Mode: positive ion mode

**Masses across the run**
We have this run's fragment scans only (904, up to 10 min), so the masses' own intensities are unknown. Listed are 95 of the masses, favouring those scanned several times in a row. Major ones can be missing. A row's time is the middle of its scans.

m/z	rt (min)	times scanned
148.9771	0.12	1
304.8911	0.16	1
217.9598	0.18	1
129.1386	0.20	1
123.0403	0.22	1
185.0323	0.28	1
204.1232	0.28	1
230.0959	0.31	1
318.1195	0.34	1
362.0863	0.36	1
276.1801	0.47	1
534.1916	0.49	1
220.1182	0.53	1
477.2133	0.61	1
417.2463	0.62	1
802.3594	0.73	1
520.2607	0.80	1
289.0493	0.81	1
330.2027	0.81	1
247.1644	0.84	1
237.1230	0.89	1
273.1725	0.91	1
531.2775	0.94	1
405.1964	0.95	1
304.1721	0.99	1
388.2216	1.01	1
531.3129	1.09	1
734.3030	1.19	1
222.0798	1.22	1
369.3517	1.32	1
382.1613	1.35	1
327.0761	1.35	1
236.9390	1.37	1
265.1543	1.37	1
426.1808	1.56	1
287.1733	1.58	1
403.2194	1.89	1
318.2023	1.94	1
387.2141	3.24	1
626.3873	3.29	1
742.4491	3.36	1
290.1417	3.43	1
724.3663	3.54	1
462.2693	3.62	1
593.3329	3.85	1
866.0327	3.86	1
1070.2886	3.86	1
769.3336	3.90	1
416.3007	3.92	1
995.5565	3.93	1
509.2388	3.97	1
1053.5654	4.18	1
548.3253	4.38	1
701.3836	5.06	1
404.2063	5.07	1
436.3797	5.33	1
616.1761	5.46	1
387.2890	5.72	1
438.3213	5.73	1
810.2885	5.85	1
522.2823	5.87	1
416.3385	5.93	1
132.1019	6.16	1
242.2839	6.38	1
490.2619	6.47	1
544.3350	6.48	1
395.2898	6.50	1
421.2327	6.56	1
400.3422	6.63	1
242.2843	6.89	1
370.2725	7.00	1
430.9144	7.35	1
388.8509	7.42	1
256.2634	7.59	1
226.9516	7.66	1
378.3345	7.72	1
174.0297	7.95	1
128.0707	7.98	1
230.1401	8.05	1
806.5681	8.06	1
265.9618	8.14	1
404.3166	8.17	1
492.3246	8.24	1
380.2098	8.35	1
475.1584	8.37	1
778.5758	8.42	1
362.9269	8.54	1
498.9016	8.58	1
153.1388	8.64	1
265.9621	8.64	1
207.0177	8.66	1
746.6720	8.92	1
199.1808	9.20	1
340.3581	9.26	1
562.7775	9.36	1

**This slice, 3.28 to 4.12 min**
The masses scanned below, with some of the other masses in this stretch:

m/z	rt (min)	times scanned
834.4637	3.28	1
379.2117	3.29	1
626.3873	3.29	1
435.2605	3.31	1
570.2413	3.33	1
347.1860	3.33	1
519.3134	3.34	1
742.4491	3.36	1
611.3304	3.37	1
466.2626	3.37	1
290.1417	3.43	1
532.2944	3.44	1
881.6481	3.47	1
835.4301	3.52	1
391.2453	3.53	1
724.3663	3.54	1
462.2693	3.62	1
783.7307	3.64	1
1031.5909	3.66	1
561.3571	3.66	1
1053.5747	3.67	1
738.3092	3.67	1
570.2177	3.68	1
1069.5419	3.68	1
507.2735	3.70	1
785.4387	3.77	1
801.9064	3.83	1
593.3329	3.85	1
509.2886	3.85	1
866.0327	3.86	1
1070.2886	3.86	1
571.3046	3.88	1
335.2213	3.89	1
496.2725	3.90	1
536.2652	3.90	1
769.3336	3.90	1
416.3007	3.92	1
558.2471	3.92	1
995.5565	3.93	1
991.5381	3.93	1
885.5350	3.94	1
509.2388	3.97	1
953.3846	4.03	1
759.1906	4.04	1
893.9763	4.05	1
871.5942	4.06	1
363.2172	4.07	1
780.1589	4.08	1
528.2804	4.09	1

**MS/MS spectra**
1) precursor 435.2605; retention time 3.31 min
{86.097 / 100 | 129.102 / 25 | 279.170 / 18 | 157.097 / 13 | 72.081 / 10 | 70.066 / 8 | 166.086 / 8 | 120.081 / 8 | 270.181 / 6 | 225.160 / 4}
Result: Ion C22H35N4O5+, likely [M+H]+ of C22H34N4O5; structure open. Likely class: Polypeptides.
Fragment ions:
- 279.170: C15H23N2O3+
- 270.181: C13H24N3O3+
- 225.160: C12H21N2O2+
- 166.086: C9H12NO2+
- 157.097: C7H13N2O2+
- 129.102: C6H13N2O+
- 120.081: C8H10N+
- 86.097: C5H12N+
- 72.081: C4H10N+
- 70.066: C4H8N+
Structure candidates for C22H34N4O5 [M+H]+, most likely first:
- CC(C)CC(NC(=O)CNC(=O)C(N)C(C)C)C(=O)NC(Cc1ccccc1)C(=O)O (in silico) (0.14)
- something else (0.86)

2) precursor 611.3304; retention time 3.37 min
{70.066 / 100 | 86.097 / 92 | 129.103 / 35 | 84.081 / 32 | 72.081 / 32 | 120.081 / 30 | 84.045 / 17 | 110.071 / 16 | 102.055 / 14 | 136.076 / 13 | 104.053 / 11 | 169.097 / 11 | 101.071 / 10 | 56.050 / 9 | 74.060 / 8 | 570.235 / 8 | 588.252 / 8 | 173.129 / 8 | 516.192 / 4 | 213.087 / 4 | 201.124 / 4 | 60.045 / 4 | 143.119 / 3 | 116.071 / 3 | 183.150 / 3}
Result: By mass alone: 169.097 C8H13N2O2+, 136.076 C8H10NO+, 129.103 C6H13N2O+, 120.081 C8H10N+, 110.071 C5H8N3+, 102.055 C4H8NO2+, 101.071 C4H9N2O+, 86.097 C5H12N+, 84.081 C5H10N+, 84.045 C4H6NO+, 74.060 C3H8NO+, 72.081 C4H10N+, 70.066 C4H8N+, 56.050 C3H6N+. Commonly read as 120.081 (phenylalanine immonium), 110.071 (histidine immonium), 86.097 (leucine or isoleucine immonium), though other structures fit.

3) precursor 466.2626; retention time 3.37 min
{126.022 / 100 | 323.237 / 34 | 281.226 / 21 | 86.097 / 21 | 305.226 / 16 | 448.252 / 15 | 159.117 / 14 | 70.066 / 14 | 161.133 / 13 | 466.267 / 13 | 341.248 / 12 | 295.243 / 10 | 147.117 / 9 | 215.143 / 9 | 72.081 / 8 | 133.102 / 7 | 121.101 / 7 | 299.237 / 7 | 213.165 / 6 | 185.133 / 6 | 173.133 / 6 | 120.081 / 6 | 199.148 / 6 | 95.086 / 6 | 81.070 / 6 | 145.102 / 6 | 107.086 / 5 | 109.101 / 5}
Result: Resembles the [M+H-2H2O]+ spectrum of taurohyocholic acid (CC(CCC(=O)NCCS(=O)(=O)O)C1CCC2C3C(O)C(O)C4CC(O)CCC4(C)C3CCC12C, m/z 480.2778); the precursor differs by -CH2. That gives C25H40NO5S+. The link is tentative.
Fragment ions:
- 466.267: C25H40NO5S+ (precursor)
- 448.252: C25H38NO4S+ loss of H2O
- 341.248: C23H33O2+
- 323.237: C23H31O+
- 305.226: C23H29+
- 295.243: C22H31+
- 213.165: C16H21+
- 199.148: C15H19+
- 185.133: C14H17+
- 173.133: C13H17+
- 161.133: C12H17+
- 159.117: C12H15+
- 147.117: C11H15+
- 145.102: C11H13+
- 133.102: C10H13+
- 126.022: C2H8NO3S+
- 121.101: C9H13+
- 109.101: C8H13+
- 107.086: C8H11+
- 95.086: C7H11+
- 81.070: C6H9+

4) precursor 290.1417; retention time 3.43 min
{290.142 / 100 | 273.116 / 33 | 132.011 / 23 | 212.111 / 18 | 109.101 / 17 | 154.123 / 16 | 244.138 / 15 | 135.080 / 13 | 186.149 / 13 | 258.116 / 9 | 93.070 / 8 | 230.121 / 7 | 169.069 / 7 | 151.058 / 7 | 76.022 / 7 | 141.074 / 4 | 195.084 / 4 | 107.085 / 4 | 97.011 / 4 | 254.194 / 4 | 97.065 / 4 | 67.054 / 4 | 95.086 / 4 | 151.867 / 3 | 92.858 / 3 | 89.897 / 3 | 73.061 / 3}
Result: Ion C13H24NO4S+, likely [M+H]+ of C13H23NO4S; structure open. Likely class: Carboxylic acids and derivatives.
Fragment ions:
- 290.142: C13H24NO4S+ (precursor)
- 273.116: C13H21O4S+ loss of NH3
- 258.116: C12H20NO3S+ loss of CH4O
- 244.138: C12H22NO2S+ loss of CH2O2
- 230.121: C11H20NO2S+ loss of C2H4O2
- 212.111: C11H18NOS+ loss of C2H6O3
- 195.084: C11H15OS+
- 186.149: C10H20NO2+
- 169.069: C9H13OS+
- 154.123: C9H16NO+
- 151.058: C9H11S+
- 141.074: C8H13S+
- 135.080: C9H11O+
- 132.011: C4H6NO2S+
- 109.101: C8H13+
- 107.085: C8H11+
- 97.065: C6H9O+
- 97.011: C5H5S+
- 95.086: C7H11+
- 93.070: C7H9+
- 76.022: C2H6NS+
- 67.054: C5H7+
Structure candidates for C13H23NO4S [M+H]+, most likely first:
- COC(=O)CCCCCCCC1NC(C(=O)O)CS1 (in silico) (0.21)
- something else (0.79)

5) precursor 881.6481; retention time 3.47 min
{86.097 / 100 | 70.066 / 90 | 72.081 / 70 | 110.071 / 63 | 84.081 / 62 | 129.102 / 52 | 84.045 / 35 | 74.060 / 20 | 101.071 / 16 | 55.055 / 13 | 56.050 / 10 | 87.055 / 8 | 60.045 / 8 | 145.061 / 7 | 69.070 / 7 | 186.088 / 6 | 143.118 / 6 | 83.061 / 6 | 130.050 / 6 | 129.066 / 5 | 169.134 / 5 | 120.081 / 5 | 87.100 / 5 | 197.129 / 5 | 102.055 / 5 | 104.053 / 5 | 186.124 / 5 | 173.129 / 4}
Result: By mass alone: 169.134 C9H17N2O+, 145.061 C5H9N2O3+, 143.118 C7H15N2O+, 130.050 C5H8NO3+, 129.102 C6H13N2O+, 129.066 C5H9N2O2+, 110.071 C5H8N3+, 101.071 C4H9N2O+, 87.055 C3H7N2O+, 86.097 C5H12N+, 84.081 C5H10N+, 84.045 C4H6NO+, 83.061 C4H7N2+, 74.060 C3H8NO+, 72.081 C4H10N+, 70.066 C4H8N+, 69.070 C5H9+, 60.045 C2H6NO+, 56.050 C3H6N+, 55.055 C4H7+. Commonly read as 110.071 (histidine immonium), 86.097 (leucine or isoleucine immonium), 84.081 (lysine or pipecolate immonium), though other structures fit.

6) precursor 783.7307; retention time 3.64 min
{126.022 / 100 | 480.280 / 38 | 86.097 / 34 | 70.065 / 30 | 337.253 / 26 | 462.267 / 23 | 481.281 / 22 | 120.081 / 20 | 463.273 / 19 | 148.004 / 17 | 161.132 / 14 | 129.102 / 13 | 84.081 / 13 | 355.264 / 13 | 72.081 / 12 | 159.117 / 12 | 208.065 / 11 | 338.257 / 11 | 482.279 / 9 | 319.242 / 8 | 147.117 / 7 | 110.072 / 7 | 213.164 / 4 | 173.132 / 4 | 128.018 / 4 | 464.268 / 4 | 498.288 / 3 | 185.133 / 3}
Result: By mass alone: 161.132 C12H17+, 159.117 C12H15+, 147.117 C11H15+, 129.102 C6H13N2O+, 120.081 C8H10N+, 86.097 C5H12N+, 84.081 C5H10N+, 72.081 C4H10N+, 70.065 C4H8N+. Commonly read as 120.081 (phenylalanine immonium), 86.097 (leucine or isoleucine immonium), 70.065 (proline immonium), though other structures fit.

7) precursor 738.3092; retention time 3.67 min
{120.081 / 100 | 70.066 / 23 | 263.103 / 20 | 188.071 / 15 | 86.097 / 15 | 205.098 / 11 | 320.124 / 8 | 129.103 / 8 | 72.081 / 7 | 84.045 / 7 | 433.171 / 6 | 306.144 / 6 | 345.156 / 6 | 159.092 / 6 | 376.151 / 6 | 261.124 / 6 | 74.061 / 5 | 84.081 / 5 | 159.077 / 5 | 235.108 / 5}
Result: Ion C35H44N7O11+, likely [M+H]+ of C35H43N7O11; structure open. Likely class: Polypeptides.
Fragment ions:
- 320.124: C15H18N3O5+
- 306.144: C15H20N3O4+
- 261.124: C14H17N2O3+
- 235.108: C12H15N2O3+
- 205.098: C11H13N2O2+
- 188.071: C11H10NO2+
- 159.092: C10H11N2+
- 159.077: C6H11N2O3+
- 129.103: C6H13N2O+
- 120.081: C8H10N+
- 86.097: C5H12N+
- 84.081: C5H10N+
- 84.045: C4H6NO+
- 74.061: C3H8NO+
- 72.081: C4H10N+
- 70.066: C4H8N+

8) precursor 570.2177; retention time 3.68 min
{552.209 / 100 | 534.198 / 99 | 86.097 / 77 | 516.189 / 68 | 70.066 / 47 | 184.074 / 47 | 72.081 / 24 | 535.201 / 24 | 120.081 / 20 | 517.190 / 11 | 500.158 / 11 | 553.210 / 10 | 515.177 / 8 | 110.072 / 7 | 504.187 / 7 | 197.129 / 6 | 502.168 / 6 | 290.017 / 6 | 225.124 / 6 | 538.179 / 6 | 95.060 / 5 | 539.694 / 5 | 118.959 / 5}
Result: C26H27F3N9O3+ fits the precursor's mass; [M+H]+ of C26H26F3N9O3. Structure not assigned.
Fragment ions:
- 552.209: C26H25F3N9O2+ loss of H2O
- 534.198: C26H23F3N9O+ loss of 2 H2O
- 516.189: C26H21F3N9+ loss of 3 H2O
- 515.177: C23H22F3N8O3+ loss of C3H5N
- 504.187: C25H21F3N9+
- 500.158: C25H17F3N9+
- 225.124: C11H17N2O3+
- 197.129: C10H17N2O2+
- 120.081: C8H10N+
- 95.060: C5H7N2+
- 86.097: C5H12N+
- 72.081: C4H10N+
- 70.066: C4H8N+

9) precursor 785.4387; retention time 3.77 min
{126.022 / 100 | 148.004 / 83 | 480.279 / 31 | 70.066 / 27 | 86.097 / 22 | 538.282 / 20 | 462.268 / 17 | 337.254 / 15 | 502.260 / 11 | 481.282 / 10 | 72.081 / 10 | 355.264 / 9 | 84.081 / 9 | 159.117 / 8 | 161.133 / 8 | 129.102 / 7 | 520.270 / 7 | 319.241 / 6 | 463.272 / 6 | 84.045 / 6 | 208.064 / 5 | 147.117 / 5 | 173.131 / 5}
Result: By mass alone: 161.133 C12H17+, 159.117 C12H15+, 129.102 C6H13N2O+, 86.097 C5H12N+, 84.081 C5H10N+, 84.045 C4H6NO+, 72.081 C4H10N+, 70.066 C4H8N+. Commonly read as 86.097 (leucine or isoleucine immonium), 70.066 (proline immonium), though other structures fit.

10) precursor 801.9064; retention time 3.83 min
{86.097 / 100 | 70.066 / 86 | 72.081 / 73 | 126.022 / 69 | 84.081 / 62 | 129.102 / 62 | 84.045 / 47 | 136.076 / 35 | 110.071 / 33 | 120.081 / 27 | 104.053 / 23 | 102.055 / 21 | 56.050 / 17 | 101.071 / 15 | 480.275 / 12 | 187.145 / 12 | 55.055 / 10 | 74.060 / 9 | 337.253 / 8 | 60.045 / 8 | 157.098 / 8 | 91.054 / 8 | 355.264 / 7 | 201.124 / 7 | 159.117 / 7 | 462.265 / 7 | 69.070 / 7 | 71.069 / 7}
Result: By mass alone: 159.117 C12H15+, 136.076 C8H10NO+, 129.102 C6H13N2O+, 120.081 C8H10N+, 110.071 C5H8N3+, 102.055 C4H8NO2+, 101.071 C4H9N2O+, 91.054 C7H7+, 86.097 C5H12N+, 84.081 C5H10N+, 84.045 C4H6NO+, 74.060 C3H8NO+, 72.081 C4H10N+, 70.066 C4H8N+, 69.070 C5H9+, 60.045 C2H6NO+, 56.050 C3H6N+, 55.055 C4H7+. Commonly read as 136.076 (tyrosine immonium), 120.081 (phenylalanine immonium), 110.071 (histidine immonium), though other structures fit.

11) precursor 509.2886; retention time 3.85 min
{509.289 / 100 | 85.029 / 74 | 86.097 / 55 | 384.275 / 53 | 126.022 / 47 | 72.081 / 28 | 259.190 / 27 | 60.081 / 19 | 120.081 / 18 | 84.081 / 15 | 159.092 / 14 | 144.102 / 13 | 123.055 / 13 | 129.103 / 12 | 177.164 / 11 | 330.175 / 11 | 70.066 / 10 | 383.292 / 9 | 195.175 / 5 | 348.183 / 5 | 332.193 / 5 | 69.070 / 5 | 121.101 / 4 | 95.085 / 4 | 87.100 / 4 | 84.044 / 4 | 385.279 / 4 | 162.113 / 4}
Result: Ion C23H45N2O8S+, likely [M+H]+ of C23H44N2O8S; structure open. Likely class: Fatty Acyls.
Fragment ions:
- 509.289: C23H45N2O8S+ (precursor)
- 384.275: C21H38NO5+
- 383.292: C21H39N2O4+
- 348.183: C16H30NO5S+
- 330.175: C16H28NO4S+
- 259.190: C14H27O4+
- 195.175: C13H23O+
- 177.164: C13H21+
- 162.113: C7H16NO3+
- 159.092: C10H11N2+
- 144.102: C7H14NO2+
- 129.103: C6H13N2O+
- 126.022: C2H8NO3S+
- 123.055: C6H7N2O+
- 121.101: C9H13+
- 120.081: C8H10N+
- 95.085: C7H11+
- 86.097: C5H12N+
- 85.029: C4H5O2+
- 84.081: C5H10N+
- 84.044: C4H6NO+
- 72.081: C4H10N+
- 70.066: C4H8N+
- 69.070: C5H9+
- 60.081: C3H10N+
Structure candidates for C23H44N2O8S [M+H]+, most likely first:
- C[N+](C)(C)CC(CC(=O)[O-])OC(=O)CCCCCCCCCCCCC(=O)NCCS(=O)(=O)O (in silico) (0.22)
- something else (0.78)

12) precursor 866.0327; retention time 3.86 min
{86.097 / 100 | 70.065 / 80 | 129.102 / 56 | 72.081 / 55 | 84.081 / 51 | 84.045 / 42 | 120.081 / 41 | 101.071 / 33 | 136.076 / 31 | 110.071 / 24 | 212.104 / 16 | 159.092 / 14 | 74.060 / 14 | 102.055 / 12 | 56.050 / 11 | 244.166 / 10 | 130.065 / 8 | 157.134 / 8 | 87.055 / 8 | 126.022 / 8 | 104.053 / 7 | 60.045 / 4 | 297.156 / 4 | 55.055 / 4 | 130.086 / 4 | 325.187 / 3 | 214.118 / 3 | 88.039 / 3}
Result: By mass alone: 159.092 C10H11N2+, 157.134 C8H17N2O+, 136.076 C8H10NO+, 130.065 C9H8N+, 129.102 C6H13N2O+, 120.081 C8H10N+, 110.071 C5H8N3+, 102.055 C4H8NO2+, 101.071 C4H9N2O+, 87.055 C3H7N2O+, 86.097 C5H12N+, 84.081 C5H10N+, 84.045 C4H6NO+, 74.060 C3H8NO+, 72.081 C4H10N+, 70.065 C4H8N+, 56.050 C3H6N+. Commonly read as 136.076 (tyrosine immonium), 120.081 (phenylalanine immonium), 110.071 (histidine immonium), though other structures fit.

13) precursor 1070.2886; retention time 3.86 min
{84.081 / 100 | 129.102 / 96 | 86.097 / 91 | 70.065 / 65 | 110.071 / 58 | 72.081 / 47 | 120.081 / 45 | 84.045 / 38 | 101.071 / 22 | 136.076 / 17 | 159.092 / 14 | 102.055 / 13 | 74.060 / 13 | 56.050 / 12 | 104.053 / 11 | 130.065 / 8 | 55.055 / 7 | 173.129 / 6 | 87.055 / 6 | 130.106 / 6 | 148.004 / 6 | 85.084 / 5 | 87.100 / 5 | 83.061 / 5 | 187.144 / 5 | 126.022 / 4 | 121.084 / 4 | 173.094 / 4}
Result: By mass alone: 173.129 C8H17N2O2+, 159.092 C10H11N2+, 136.076 C8H10NO+, 130.065 C9H8N+, 129.102 C6H13N2O+, 120.081 C8H10N+, 110.071 C5H8N3+, 102.055 C4H8NO2+, 101.071 C4H9N2O+, 87.055 C3H7N2O+, 86.097 C5H12N+, 84.081 C5H10N+, 84.045 C4H6NO+, 83.061 C4H7N2+, 74.060 C3H8NO+, 72.081 C4H10N+, 70.065 C4H8N+, 56.050 C3H6N+, 55.055 C4H7+. Commonly read as 136.076 (tyrosine immonium), 120.081 (phenylalanine immonium), 110.071 (histidine immonium), though other structures fit.

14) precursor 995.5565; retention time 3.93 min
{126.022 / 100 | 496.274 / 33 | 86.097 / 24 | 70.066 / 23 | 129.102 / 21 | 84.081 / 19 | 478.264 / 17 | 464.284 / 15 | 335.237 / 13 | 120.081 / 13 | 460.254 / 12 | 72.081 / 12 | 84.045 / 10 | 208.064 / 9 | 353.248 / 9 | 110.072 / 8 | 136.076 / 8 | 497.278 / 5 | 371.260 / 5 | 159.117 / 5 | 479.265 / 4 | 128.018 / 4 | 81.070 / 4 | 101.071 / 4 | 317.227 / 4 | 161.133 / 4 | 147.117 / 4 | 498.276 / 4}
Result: Ion C44H89N2O18P2+, likely [2M+H]+ of C22H44NO9P; structure open. This ion alone may not settle the call.
Fragment ions:
- 159.117: C12H15+
- 136.076: C8H10NO+
- 129.102: C6H13N2O+
- 120.081: C8H10N+
- 86.097: C5H12N+
- 84.081: C5H10N+
- 84.045: C4H6NO+
- 72.081: C4H10N+
- 70.066: C4H8N+

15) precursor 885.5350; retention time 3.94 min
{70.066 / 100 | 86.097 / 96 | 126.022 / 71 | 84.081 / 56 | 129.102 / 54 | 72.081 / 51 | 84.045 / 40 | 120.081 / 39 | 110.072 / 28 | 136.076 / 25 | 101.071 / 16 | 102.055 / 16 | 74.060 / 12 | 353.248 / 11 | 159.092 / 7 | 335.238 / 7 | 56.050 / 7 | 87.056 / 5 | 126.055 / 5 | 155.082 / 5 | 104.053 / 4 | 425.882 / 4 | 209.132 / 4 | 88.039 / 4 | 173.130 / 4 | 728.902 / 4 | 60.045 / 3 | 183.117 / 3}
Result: By mass alone: 159.092 C10H11N2+, 136.076 C8H10NO+, 129.102 C6H13N2O+, 120.081 C8H10N+, 102.055 C4H8NO2+, 101.071 C4H9N2O+, 87.056 C3H7N2O+, 86.097 C5H12N+, 84.081 C5H10N+, 84.045 C4H6NO+, 74.060 C3H8NO+, 72.081 C4H10N+, 70.066 C4H8N+, 56.050 C3H6N+. Commonly read as 136.076 (tyrosine immonium), 120.081 (phenylalanine immonium), 86.097 (leucine or isoleucine immonium), though other structures fit.

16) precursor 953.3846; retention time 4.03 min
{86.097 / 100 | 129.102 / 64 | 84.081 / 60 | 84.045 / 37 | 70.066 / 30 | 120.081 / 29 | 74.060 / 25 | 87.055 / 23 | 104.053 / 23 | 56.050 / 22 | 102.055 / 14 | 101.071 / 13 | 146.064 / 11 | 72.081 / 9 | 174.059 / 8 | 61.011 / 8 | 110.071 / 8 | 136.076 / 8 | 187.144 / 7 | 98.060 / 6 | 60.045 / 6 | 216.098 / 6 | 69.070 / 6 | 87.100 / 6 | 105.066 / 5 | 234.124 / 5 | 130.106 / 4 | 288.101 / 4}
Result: By mass alone: 136.076 C8H10NO+, 129.102 C6H13N2O+, 120.081 C8H10N+, 110.071 C5H8N3+, 105.066 C3H9N2O2+, 102.055 C4H8NO2+, 101.071 C4H9N2O+, 98.060 C5H8NO+, 87.055 C3H7N2O+, 86.097 C5H12N+, 84.081 C5H10N+, 84.045 C4H6NO+, 74.060 C3H8NO+, 72.081 C4H10N+, 70.066 C4H8N+, 69.070 C5H9+, 60.045 C2H6NO+, 56.050 C3H6N+. Commonly read as 120.081 (phenylalanine immonium), 86.097 (leucine or isoleucine immonium), 84.081 (lysine or pipecolate immonium), though other structures fit.

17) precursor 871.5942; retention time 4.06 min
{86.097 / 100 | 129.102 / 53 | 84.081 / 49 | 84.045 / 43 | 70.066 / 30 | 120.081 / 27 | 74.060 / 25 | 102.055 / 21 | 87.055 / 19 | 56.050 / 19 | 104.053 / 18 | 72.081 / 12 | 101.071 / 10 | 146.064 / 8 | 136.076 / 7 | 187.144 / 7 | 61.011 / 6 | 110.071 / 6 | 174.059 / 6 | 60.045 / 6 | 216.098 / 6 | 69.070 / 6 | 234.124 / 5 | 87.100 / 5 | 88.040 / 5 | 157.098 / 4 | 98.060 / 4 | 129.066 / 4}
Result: By mass alone: 136.076 C8H10NO+, 129.102 C6H13N2O+, 120.081 C8H10N+, 110.071 C5H8N3+, 102.055 C4H8NO2+, 101.071 C4H9N2O+, 87.055 C3H7N2O+, 86.097 C5H12N+, 84.081 C5H10N+, 84.045 C4H6NO+, 74.060 C3H8NO+, 72.081 C4H10N+, 70.066 C4H8N+, 69.070 C5H9+, 60.045 C2H6NO+, 56.050 C3H6N+. Commonly read as 120.081 (phenylalanine immonium), 86.097 (leucine or isoleucine immonium), 84.081 (lysine or pipecolate immonium), though other structures fit.

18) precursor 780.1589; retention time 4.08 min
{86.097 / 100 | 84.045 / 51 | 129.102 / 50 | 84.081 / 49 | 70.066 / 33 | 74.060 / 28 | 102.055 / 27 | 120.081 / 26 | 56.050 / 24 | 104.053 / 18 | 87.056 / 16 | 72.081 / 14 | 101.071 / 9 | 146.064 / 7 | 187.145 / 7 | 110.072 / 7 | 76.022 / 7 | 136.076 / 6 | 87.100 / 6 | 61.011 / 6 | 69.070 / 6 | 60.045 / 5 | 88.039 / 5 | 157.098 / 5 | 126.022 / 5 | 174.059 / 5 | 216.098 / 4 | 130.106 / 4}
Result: By mass alone: 136.076 C8H10NO+, 129.102 C6H13N2O+, 120.081 C8H10N+, 110.072 C5H8N3+, 102.055 C4H8NO2+, 101.071 C4H9N2O+, 87.056 C3H7N2O+, 86.097 C5H12N+, 84.081 C5H10N+, 84.045 C4H6NO+, 74.060 C3H8NO+, 72.081 C4H10N+, 70.066 C4H8N+, 69.070 C5H9+, 56.050 C3H6N+. Commonly read as 120.081 (phenylalanine immonium), 86.097 (leucine or isoleucine immonium), 84.081 (lysine or pipecolate immonium), though other structures fit.

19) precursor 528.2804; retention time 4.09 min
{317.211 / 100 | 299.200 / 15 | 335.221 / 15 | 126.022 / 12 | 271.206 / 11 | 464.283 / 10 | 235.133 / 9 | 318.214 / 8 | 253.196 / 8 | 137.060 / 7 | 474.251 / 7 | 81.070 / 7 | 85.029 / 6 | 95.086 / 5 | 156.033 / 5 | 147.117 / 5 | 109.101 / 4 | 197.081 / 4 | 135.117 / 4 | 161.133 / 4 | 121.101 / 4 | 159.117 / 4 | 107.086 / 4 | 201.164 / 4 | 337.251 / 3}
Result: Ion formula probably C26H42NO10+.
Fragment ions:
- 335.221: C20H31O4+
- 317.211: C20H29O3+
- 299.200: C20H27O2+
- 271.206: C19H27O+
- 253.196: C19H25+
- 235.133: C14H19O3+
- 197.081: C10H13O4+
- 161.133: C12H17+
- 147.117: C11H15+
- 137.060: C8H9O2+
- 135.117: C10H15+
- 109.101: C8H13+
- 95.086: C7H11+
- 85.029: C4H5O2+
- 81.070: C6H9+

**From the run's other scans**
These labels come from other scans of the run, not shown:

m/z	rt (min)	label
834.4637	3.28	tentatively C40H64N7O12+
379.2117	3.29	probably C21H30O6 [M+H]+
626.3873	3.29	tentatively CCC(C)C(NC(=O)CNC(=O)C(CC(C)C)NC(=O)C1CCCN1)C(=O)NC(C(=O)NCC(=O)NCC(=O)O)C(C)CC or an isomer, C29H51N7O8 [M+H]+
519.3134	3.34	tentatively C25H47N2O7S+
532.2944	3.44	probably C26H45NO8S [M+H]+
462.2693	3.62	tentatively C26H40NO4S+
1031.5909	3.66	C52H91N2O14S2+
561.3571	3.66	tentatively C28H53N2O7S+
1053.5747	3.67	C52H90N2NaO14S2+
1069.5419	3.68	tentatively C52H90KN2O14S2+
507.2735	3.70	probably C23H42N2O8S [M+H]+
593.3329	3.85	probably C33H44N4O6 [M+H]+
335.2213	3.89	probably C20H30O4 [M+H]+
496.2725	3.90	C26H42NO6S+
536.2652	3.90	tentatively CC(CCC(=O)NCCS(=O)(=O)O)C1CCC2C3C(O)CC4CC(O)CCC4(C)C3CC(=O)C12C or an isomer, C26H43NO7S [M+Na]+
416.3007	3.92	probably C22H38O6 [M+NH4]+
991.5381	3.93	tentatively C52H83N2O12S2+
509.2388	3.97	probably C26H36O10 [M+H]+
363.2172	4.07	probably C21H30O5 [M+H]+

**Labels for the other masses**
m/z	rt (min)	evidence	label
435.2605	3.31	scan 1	probably C22H34N4O5 [M+H]+
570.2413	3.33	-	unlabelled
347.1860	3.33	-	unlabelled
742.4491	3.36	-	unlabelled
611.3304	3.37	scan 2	unlabelled
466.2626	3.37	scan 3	C25H40NO5S+
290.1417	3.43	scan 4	probably C13H23NO4S [M+H]+
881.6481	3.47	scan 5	unlabelled
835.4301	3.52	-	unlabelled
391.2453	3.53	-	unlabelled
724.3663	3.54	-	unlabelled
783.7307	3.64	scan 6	unlabelled
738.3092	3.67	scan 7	probably C35H43N7O11 [M+H]+
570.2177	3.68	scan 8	probably C26H26F3N9O3 [M+H]+
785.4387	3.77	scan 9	unlabelled
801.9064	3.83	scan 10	unlabelled
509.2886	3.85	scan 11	probably C23H44N2O8S [M+H]+
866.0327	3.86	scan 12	unlabelled
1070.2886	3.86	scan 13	unlabelled
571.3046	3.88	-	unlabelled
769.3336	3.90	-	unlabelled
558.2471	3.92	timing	probably [M+2Na-H]+ of the molecule that gives 536.2652 (C26H43NO7S)
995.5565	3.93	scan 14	probably C22H44NO9P [2M+H]+
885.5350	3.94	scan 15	unlabelled
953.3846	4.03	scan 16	unlabelled
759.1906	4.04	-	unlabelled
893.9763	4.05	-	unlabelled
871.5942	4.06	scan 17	unlabelled
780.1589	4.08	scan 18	unlabelled
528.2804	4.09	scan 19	tentatively C26H42NO10+

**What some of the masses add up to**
- At 3.90 min, 2 masses probably come from one molecule, tentatively CC(CCC(=O)NCCS(=O)(=O)O)C1CCC2C3C(O)CC4CC(O)CCC4(C)C3CC(=O)C12C or an isomer (C26H43NO7S): 536.2652 [M+Na]+ and 558.2471 [M+2Na-H]+.